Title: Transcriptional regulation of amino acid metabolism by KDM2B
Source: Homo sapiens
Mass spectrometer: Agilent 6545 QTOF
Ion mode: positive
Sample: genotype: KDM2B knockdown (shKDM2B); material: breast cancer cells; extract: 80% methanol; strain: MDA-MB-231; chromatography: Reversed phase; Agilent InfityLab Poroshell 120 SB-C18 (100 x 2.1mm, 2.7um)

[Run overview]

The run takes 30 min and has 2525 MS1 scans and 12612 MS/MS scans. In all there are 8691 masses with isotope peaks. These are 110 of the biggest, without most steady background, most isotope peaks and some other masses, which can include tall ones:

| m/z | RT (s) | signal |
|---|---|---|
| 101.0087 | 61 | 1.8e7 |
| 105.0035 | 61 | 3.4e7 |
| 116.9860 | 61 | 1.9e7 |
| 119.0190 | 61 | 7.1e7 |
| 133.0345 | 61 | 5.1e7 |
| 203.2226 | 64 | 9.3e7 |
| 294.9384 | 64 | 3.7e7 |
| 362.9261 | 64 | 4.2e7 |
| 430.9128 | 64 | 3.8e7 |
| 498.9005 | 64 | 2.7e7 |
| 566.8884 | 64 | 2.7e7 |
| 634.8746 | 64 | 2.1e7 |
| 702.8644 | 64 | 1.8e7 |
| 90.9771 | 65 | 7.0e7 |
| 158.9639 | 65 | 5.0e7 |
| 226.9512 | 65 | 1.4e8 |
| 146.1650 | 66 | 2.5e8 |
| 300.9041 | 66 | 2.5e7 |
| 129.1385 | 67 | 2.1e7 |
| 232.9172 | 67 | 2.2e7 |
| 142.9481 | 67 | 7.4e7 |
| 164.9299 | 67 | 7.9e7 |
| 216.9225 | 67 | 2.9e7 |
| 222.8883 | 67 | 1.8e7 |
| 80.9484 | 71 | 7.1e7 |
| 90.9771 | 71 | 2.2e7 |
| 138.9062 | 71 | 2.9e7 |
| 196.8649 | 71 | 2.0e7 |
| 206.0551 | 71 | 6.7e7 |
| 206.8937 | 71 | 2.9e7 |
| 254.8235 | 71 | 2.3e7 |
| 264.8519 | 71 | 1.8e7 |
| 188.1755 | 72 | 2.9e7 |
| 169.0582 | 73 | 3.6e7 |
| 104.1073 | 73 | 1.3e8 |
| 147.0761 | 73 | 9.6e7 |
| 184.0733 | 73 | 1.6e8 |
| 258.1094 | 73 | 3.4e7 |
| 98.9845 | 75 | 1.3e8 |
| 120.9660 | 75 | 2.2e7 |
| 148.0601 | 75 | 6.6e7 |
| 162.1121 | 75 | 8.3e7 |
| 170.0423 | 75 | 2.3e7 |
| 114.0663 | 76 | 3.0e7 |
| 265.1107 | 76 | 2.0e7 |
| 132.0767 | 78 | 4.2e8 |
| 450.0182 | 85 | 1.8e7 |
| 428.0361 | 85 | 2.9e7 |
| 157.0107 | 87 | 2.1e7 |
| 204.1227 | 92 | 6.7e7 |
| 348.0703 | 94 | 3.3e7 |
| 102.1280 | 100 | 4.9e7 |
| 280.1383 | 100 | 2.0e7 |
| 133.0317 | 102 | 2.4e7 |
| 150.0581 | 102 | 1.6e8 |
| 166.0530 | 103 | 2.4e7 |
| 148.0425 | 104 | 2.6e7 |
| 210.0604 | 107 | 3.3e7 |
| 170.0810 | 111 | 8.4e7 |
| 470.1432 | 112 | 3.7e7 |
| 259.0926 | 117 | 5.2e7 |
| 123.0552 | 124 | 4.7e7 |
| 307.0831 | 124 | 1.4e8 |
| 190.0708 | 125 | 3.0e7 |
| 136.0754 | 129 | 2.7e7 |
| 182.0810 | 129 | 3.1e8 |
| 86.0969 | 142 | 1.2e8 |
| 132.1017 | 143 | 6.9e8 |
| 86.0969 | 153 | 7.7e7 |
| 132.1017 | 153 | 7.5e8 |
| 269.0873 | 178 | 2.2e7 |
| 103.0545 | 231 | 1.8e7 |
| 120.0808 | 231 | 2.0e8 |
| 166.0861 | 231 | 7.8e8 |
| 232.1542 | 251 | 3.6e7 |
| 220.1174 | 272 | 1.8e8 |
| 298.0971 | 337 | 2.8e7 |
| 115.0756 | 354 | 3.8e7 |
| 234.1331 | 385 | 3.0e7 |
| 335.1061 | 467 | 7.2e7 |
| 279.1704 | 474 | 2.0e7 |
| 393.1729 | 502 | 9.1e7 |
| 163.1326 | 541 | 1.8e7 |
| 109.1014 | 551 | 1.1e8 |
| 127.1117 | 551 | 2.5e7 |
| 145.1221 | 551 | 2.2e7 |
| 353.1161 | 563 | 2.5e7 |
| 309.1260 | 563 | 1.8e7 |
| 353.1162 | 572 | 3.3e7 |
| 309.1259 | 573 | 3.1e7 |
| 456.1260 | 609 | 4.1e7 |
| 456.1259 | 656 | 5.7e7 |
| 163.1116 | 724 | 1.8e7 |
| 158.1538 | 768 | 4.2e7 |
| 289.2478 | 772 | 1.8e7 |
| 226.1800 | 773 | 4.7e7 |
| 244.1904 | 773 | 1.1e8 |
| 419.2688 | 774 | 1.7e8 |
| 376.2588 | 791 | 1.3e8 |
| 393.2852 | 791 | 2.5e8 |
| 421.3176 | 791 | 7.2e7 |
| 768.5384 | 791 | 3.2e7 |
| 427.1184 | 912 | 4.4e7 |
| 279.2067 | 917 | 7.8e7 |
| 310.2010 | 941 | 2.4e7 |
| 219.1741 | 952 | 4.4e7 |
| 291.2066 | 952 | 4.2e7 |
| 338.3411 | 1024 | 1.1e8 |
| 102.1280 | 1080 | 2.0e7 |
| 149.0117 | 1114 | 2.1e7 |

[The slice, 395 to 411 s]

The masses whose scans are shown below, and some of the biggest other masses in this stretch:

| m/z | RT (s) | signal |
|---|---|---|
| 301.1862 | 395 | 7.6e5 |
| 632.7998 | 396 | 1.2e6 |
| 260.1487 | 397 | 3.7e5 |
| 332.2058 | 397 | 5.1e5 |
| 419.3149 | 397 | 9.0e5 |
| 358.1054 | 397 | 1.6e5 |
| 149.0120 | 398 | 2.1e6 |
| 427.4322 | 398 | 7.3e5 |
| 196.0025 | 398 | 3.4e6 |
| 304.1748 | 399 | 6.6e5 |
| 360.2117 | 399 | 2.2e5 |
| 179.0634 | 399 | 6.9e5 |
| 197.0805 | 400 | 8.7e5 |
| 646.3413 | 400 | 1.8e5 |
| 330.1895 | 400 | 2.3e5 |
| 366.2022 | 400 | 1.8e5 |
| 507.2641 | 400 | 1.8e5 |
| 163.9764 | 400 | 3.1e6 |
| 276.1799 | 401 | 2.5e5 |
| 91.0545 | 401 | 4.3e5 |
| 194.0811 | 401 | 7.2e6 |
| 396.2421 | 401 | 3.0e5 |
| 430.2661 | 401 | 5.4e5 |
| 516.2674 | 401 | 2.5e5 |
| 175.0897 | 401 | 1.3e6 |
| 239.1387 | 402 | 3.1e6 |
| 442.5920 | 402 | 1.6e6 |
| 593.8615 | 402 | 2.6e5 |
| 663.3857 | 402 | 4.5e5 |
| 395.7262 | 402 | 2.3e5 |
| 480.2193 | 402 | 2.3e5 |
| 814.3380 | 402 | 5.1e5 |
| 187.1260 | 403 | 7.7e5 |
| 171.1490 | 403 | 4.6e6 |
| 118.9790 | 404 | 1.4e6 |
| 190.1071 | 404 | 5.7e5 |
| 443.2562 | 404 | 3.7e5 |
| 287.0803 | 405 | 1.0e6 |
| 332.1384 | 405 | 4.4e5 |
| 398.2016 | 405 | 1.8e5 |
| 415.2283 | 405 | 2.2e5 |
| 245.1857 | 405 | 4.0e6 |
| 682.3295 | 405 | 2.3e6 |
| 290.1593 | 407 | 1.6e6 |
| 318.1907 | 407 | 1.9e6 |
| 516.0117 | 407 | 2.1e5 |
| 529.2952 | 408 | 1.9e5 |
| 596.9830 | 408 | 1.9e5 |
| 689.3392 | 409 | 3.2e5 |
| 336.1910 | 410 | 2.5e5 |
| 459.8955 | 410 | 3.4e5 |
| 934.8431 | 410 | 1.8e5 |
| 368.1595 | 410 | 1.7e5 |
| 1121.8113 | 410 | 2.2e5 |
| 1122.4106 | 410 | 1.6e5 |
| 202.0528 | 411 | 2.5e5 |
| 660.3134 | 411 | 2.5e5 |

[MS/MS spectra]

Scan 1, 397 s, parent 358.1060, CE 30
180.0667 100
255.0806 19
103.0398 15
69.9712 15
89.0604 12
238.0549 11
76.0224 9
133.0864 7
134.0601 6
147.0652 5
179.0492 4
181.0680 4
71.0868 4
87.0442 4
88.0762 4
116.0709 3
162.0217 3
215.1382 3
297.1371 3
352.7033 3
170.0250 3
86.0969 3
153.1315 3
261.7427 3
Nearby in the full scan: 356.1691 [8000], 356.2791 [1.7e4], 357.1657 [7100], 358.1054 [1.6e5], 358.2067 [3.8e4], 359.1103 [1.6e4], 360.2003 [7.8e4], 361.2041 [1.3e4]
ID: Small ions: 134.0601 C8H8NO+, 133.0864 C6H13O3+, 103.0398 C4H7O3+, 89.0604 C4H9O2+. Formula candidates: C14H20N3O6S+, score 0.37.

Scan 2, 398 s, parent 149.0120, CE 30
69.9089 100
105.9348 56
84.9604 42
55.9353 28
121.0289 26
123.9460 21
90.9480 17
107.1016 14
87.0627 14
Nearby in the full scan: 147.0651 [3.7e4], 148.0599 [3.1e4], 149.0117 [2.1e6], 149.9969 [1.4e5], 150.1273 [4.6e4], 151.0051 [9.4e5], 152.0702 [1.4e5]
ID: Likely inorganic or metal-containing ion. A better scan would help confirm this.

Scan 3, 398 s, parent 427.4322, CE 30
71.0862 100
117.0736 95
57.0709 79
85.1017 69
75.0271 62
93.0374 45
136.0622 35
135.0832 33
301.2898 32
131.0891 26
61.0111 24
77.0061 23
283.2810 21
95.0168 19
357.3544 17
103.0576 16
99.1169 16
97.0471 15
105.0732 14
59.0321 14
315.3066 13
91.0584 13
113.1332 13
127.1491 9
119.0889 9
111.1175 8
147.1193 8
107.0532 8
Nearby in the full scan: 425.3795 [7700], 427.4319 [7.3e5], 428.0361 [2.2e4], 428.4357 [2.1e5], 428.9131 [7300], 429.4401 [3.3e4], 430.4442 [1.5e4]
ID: Small ions: 136.0622 C5H6N5+, 113.1332 C8H17+, 111.1175 C8H15+, 99.1169 C7H15+, 85.1017 C6H13+, 71.0862 C5H11+. Often a marker: 136.0622 (protonated adenine); isomers are possible.

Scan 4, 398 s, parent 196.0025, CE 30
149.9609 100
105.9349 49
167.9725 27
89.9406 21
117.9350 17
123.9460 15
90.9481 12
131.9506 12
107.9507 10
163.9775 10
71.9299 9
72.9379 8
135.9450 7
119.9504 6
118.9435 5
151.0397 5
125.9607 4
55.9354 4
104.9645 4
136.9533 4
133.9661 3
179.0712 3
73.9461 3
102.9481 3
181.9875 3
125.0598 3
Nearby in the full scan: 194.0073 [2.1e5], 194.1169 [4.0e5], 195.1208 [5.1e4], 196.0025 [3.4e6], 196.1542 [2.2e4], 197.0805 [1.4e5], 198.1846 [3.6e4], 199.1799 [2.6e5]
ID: Likely inorganic or metal-containing ion.

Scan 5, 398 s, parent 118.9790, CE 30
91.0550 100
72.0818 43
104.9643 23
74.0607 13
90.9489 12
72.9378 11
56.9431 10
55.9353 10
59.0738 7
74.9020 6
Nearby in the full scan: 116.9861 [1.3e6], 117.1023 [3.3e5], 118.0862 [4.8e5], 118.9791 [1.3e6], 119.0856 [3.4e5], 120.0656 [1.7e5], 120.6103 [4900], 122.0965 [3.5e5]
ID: Likely inorganic or metal-containing ion. A better scan would help confirm this.

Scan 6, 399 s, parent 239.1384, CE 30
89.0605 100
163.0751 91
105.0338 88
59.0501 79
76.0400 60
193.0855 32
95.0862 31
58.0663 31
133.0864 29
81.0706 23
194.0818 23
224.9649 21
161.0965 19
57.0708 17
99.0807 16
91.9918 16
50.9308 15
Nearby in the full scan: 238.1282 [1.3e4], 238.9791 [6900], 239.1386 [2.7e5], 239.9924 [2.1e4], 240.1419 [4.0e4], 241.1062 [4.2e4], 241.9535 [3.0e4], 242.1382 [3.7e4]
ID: Likely formula C12H15NO3 ([M+NH4]+, ion C12H19N2O3+).
Possible structures for C12H15NO3 [M+NH4]+ (probability): Carbofuran, CNC(=O)Oc1cccc2c1OC(C)(C)C2 (35%); none of these (65%)
Peak assignments: 194.0818 = C10H12NO3+ loss of C2H7N; 163.0751 = C10H11O2+ loss of C2H8N2O; 161.0965 = C11H13O+ loss of CH6N2O2; 105.0338 = C7H5O+; 99.0807 = C6H11O+; 95.0862 = C7H11+; 81.0706 = C6H9+; 76.0400 = C2H6NO2+; 59.0501 = C3H7O+; 58.0663 = C3H8N+; 57.0708 = C4H9+

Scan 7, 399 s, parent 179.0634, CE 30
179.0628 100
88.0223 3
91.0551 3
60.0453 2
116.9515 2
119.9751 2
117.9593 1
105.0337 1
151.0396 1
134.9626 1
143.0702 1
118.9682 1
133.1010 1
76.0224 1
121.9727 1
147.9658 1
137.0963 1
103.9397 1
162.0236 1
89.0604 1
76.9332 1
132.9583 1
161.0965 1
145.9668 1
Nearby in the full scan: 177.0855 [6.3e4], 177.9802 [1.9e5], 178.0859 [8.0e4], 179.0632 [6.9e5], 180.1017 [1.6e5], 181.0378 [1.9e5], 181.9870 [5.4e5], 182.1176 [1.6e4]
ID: Likely inorganic or metal-containing ion. A better scan would help confirm this.

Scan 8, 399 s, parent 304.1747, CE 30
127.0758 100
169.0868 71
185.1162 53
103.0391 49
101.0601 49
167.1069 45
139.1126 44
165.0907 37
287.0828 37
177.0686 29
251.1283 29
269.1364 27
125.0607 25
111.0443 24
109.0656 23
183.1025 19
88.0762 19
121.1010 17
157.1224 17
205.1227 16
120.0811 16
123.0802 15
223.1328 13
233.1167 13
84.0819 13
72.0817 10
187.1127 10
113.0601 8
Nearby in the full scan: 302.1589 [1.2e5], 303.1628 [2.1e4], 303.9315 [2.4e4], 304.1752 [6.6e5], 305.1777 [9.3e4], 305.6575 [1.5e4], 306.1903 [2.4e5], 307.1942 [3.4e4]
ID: Likely formula C14H22O6 ([M+NH4]+, ion C14H26NO6+).
Peak assignments: 251.1283 = C14H19O4+ loss of 2 H2O + NH3; 223.1328 = C13H19O3+; 205.1227 = C13H17O2+; 187.1127 = C13H15O+; 183.1025 = C10H15O3+; 169.0868 = C9H13O3+; 167.1069 = C10H15O2+; 165.0907 = C10H13O2+; 157.1224 = C9H17O2+; 139.1126 = C9H15O+; 127.0758 = C7H11O2+; 125.0607 = C7H9O2+; 123.0802 = C8H11O+; 121.1010 = C9H13+; 113.0601 = C6H9O2+; 111.0443 = C6H7O2+; 109.0656 = C7H9O+; 103.0391 = C4H7O3+; 101.0601 = C5H9O2+

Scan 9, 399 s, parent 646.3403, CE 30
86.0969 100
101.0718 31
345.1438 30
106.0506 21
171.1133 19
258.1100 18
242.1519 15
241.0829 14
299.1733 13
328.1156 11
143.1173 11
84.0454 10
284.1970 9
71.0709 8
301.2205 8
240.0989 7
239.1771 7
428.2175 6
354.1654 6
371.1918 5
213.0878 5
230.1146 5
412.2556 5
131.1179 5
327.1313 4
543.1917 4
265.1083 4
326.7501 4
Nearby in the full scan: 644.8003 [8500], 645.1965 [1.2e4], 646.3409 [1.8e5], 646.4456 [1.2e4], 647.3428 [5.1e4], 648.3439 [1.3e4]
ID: Small ions: 171.1133 C8H15N2O2+, 106.0506 C3H8NO3+, 101.0718 C4H9N2O+, 86.0969 C5H12N+. Often a marker: 86.0969 (leucine or isoleucine immonium); isomers are possible.

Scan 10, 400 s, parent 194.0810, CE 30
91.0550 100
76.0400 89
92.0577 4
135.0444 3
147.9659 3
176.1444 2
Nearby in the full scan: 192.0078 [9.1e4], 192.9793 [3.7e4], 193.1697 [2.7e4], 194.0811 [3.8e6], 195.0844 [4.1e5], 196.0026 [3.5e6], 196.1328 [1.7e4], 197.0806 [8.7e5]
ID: Composition C10H12NO3+; not identified further. Class: Carboxylic acids and derivatives.
Peak assignments: 91.0550 = C7H7+; 76.0400 = C2H6NO2+

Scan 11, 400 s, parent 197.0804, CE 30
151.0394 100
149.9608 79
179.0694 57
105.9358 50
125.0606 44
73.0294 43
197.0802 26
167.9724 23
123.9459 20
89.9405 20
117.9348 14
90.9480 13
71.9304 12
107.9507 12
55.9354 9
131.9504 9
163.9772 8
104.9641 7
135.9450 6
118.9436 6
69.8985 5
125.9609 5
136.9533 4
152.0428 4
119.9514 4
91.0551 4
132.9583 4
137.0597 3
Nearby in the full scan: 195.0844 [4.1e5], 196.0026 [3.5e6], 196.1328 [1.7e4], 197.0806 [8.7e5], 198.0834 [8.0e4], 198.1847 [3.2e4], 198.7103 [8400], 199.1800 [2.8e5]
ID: Likely formula C10H12O4 ([M+H]+, ion C10H13O4+).

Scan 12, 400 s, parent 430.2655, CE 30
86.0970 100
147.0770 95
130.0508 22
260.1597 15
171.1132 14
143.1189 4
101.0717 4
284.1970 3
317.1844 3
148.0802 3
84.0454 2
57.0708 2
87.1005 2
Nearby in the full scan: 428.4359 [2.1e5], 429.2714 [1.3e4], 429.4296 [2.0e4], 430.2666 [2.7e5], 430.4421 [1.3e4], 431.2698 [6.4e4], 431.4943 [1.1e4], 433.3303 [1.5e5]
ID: Likely formula C19H35N5O6 ([M+H]+, ion C19H36N5O6+).
Peak assignments: 171.1132 = C8H15N2O2+; 147.0770 = C5H11N2O3+; 143.1189 = C7H15N2O+; 130.0508 = C5H8NO3+; 86.0970 = C5H12N+

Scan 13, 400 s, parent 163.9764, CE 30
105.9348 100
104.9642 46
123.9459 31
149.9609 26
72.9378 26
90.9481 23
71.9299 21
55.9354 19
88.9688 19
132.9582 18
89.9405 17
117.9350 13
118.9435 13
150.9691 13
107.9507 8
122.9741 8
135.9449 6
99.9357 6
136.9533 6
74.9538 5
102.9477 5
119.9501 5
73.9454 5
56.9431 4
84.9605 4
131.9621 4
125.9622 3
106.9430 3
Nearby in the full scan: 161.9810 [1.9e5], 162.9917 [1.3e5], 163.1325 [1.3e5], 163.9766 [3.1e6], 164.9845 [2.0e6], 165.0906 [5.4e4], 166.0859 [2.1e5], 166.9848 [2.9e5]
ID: Likely inorganic or metal-containing ion.

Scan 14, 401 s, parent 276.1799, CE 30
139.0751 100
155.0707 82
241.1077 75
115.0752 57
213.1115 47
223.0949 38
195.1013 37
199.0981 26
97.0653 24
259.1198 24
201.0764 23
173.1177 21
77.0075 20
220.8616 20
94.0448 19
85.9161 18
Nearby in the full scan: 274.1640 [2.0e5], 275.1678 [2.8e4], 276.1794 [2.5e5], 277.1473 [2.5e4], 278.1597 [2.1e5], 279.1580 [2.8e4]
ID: Likely formula C13H22O5 ([M+NH4]+, ion C13H26NO5+). Much of the strong signal is not assigned to this ion.

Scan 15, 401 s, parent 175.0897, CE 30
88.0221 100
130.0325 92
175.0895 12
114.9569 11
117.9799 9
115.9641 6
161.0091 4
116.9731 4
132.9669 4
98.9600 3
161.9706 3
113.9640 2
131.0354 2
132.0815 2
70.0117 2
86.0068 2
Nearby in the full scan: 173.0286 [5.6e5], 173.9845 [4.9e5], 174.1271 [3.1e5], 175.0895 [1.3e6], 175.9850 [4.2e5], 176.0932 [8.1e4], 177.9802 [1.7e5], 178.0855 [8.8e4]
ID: Likely formula C7H14N2OS ([M+H]+, ion C7H15N2OS+).
Possible structures for C7H14N2OS [M+H]+ (probability): N,N-dimethylmorpholine-4-carbothioamide, CN(C)C(=S)N1CCOCC1 (37%); none of these (63%)
Peak assignments: 175.0895 = C7H15N2OS+ precursor; 130.0325 = C5H8NOS+ loss of C2H7N; 88.0221 = C3H6NS+ loss of C4H9NO

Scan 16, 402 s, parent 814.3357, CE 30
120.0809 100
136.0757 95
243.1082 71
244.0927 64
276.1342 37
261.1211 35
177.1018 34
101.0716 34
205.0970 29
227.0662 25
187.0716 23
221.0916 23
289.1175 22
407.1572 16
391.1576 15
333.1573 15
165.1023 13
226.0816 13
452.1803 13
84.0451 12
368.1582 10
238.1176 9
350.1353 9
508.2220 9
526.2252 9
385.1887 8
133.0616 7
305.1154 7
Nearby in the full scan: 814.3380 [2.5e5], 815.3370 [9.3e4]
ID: Small ions: 136.0757 C8H10NO+, 120.0809 C8H10N+, 101.0716 C4H9N2O+, 84.0451 C4H6NO+. Often a marker: 136.0757 (tyrosine immonium), 120.0809 (phenylalanine immonium); isomers are possible.

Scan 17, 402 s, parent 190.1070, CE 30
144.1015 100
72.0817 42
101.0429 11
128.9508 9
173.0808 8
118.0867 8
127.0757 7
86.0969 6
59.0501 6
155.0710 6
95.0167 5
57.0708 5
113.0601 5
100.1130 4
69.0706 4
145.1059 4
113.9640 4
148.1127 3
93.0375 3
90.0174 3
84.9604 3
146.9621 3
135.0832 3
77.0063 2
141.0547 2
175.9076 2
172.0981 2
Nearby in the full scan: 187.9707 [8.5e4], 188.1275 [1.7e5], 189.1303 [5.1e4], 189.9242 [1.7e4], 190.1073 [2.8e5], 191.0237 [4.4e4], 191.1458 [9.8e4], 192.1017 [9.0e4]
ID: Composition C8H16NO4+; not identified further. Class: Carboxylic acids and derivatives.
Peak assignments: 173.0808 = C8H13O4+ loss of NH3; 155.0710 = C8H11O3+ loss of H2O + NH3; 144.1015 = C7H14NO2+ loss of CH2O2; 127.0757 = C7H11O2+ loss of CH5NO2; 118.0867 = C5H12NO2+ loss of C3H4O2; 113.0601 = C6H9O2+ loss of C2H7NO2; 100.1130 = C6H14N+ loss of C2H2O4; 86.0969 = C5H12N+; 72.0817 = C4H10N+; 69.0706 = C5H9+; 59.0501 = C3H7O+; 57.0708 = C4H9+

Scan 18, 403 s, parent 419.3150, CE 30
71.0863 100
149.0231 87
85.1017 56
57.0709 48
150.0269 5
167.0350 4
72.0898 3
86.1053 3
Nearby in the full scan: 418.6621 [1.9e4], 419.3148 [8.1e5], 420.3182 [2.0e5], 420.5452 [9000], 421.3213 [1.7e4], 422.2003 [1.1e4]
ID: Likely formula C26H42O4 ([M+H]+, ion C26H43O4+). This spectrum alone may not be enough to confirm it.
Peak assignments: 149.0231 = C8H5O3+; 85.1017 = C6H13+; 71.0863 = C5H11+; 57.0709 = C4H9+

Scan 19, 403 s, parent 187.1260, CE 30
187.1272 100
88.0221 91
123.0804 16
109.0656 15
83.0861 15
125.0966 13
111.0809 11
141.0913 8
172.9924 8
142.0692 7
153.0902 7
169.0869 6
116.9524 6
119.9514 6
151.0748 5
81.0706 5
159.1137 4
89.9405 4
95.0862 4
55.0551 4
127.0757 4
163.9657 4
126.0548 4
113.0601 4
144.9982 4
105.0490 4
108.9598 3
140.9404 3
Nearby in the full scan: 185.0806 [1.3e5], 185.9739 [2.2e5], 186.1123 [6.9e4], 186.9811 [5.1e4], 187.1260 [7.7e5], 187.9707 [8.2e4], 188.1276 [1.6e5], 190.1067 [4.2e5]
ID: Ion formula probably C9H19N2S+. A better scan would help confirm this.
Possible structures for C9H18N2S [M+H]+ (probability): 3-cyclohexyl-1,1-dimethylthiourea, CN(C)C(=S)NC1CCCCC1 (28%); none of these (72%)
Peak assignments: 187.1272 = C9H19N2S+ precursor; 142.0692 = C7H12NS+ loss of C2H7N; 95.0862 = C7H11+ loss of C2H8N2S; 88.0221 = C3H6NS+ loss of C6H13N; 83.0861 = C6H11+; 81.0706 = C6H9+; 55.0551 = C4H7+

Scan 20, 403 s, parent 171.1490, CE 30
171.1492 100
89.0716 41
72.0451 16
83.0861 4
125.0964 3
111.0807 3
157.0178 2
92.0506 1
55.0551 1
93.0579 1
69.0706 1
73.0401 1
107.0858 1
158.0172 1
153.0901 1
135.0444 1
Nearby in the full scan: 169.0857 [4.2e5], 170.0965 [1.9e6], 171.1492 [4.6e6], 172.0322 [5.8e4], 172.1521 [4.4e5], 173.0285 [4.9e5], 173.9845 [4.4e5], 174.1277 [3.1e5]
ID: [M+H]+ of C9H18N2O; best candidate, uncertain: 3-Cyclohexyl-1,1-dimethylurea, CN(C)C(=O)NC1CCCCC1.
Possible structures for C9H18N2O [M+H]+ (probability): 3-Cyclohexyl-1,1-dimethylurea, CN(C)C(=O)NC1CCCCC1 (65%); none of these (35%)
Peak assignments: 171.1492 = C9H19N2O+ precursor; 125.0964 = C8H13O+ loss of CH6N2; 111.0807 = C7H11O+ loss of C2H8N2; 89.0716 = C3H9N2O+ loss of C6H10; 83.0861 = C6H11+ loss of C3H8N2O; 72.0451 = C3H6NO+ loss of C6H13N

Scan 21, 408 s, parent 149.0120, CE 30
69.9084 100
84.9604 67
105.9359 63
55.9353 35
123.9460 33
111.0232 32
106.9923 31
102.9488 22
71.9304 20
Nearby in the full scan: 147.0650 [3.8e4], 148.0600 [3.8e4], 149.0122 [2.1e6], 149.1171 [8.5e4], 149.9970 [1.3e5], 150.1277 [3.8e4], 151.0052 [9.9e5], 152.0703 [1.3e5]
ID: Likely inorganic or metal-containing ion.

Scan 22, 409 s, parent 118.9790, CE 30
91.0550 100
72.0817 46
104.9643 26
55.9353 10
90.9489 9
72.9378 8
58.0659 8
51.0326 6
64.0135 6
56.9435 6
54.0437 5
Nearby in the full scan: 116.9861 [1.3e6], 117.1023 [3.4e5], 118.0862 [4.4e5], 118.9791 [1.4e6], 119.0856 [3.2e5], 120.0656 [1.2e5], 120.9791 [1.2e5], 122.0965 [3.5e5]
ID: Likely inorganic or metal-containing ion. A better scan would help confirm this.

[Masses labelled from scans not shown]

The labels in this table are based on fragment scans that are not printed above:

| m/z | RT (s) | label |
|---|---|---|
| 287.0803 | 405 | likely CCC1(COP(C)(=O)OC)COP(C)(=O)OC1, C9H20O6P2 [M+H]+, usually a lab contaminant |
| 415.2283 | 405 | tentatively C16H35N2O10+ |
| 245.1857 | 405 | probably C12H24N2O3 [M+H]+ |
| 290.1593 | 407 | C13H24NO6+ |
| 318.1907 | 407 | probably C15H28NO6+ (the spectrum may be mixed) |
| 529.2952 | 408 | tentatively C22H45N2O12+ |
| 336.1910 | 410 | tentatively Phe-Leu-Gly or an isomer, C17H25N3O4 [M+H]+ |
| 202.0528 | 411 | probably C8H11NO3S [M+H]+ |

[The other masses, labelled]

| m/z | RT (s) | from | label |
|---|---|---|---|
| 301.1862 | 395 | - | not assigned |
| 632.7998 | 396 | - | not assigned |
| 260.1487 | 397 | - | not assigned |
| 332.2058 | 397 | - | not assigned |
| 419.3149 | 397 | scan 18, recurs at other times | probably C26H42O4 [M+H]+ (perhaps background, or a peak's tail) |
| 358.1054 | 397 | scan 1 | not assigned |
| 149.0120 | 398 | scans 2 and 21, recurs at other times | probably an inorganic or metal-containing ion (perhaps background, or a peak's tail) |
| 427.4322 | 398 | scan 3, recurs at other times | not assigned (perhaps background, or a peak's tail) |
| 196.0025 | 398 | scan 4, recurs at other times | probably an inorganic or metal-containing ion (perhaps background, or a peak's tail) |
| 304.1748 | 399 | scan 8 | probably C14H22O6 [M+NH4]+ |
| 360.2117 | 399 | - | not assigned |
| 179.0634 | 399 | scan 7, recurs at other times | probably an inorganic or metal-containing ion (perhaps background, or a peak's tail) |
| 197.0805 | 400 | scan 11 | probably C10H12O4 [M+H]+ |
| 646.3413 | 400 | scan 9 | not assigned |
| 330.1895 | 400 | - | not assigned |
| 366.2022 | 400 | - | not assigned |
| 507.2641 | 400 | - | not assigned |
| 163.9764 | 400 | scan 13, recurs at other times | probably an inorganic or metal-containing ion (perhaps background, or a peak's tail) |
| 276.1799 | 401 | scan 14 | probably C13H22O5 [M+NH4]+ (the spectrum may be mixed) |
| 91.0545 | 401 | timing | probably an in-source fragment of the molecule that gives 194.0811 (C10H12NO3+) |
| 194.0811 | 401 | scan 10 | C10H12NO3+ |
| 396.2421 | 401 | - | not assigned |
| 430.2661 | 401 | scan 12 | probably C19H35N5O6 [M+H]+ |
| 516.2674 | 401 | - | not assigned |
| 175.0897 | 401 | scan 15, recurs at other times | probably C7H14N2OS [M+H]+ (perhaps background, or a peak's tail) |
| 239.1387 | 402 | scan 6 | probably C12H15NO3 [M+NH4]+ |
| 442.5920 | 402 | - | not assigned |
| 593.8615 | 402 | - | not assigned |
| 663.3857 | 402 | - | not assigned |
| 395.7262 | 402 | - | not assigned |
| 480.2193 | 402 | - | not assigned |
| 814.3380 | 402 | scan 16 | not assigned |
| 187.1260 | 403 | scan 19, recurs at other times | tentatively C9H19N2S+ (perhaps background, or a peak's tail) |
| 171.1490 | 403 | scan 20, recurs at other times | tentatively 3-Cyclohexyl-1,1-dimethylurea, C9H18N2O [M+H]+ (perhaps background, or a peak's tail) |
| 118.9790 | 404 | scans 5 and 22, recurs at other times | probably an inorganic or metal-containing ion (perhaps background, or a peak's tail) |
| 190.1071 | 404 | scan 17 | C8H16NO4+ |
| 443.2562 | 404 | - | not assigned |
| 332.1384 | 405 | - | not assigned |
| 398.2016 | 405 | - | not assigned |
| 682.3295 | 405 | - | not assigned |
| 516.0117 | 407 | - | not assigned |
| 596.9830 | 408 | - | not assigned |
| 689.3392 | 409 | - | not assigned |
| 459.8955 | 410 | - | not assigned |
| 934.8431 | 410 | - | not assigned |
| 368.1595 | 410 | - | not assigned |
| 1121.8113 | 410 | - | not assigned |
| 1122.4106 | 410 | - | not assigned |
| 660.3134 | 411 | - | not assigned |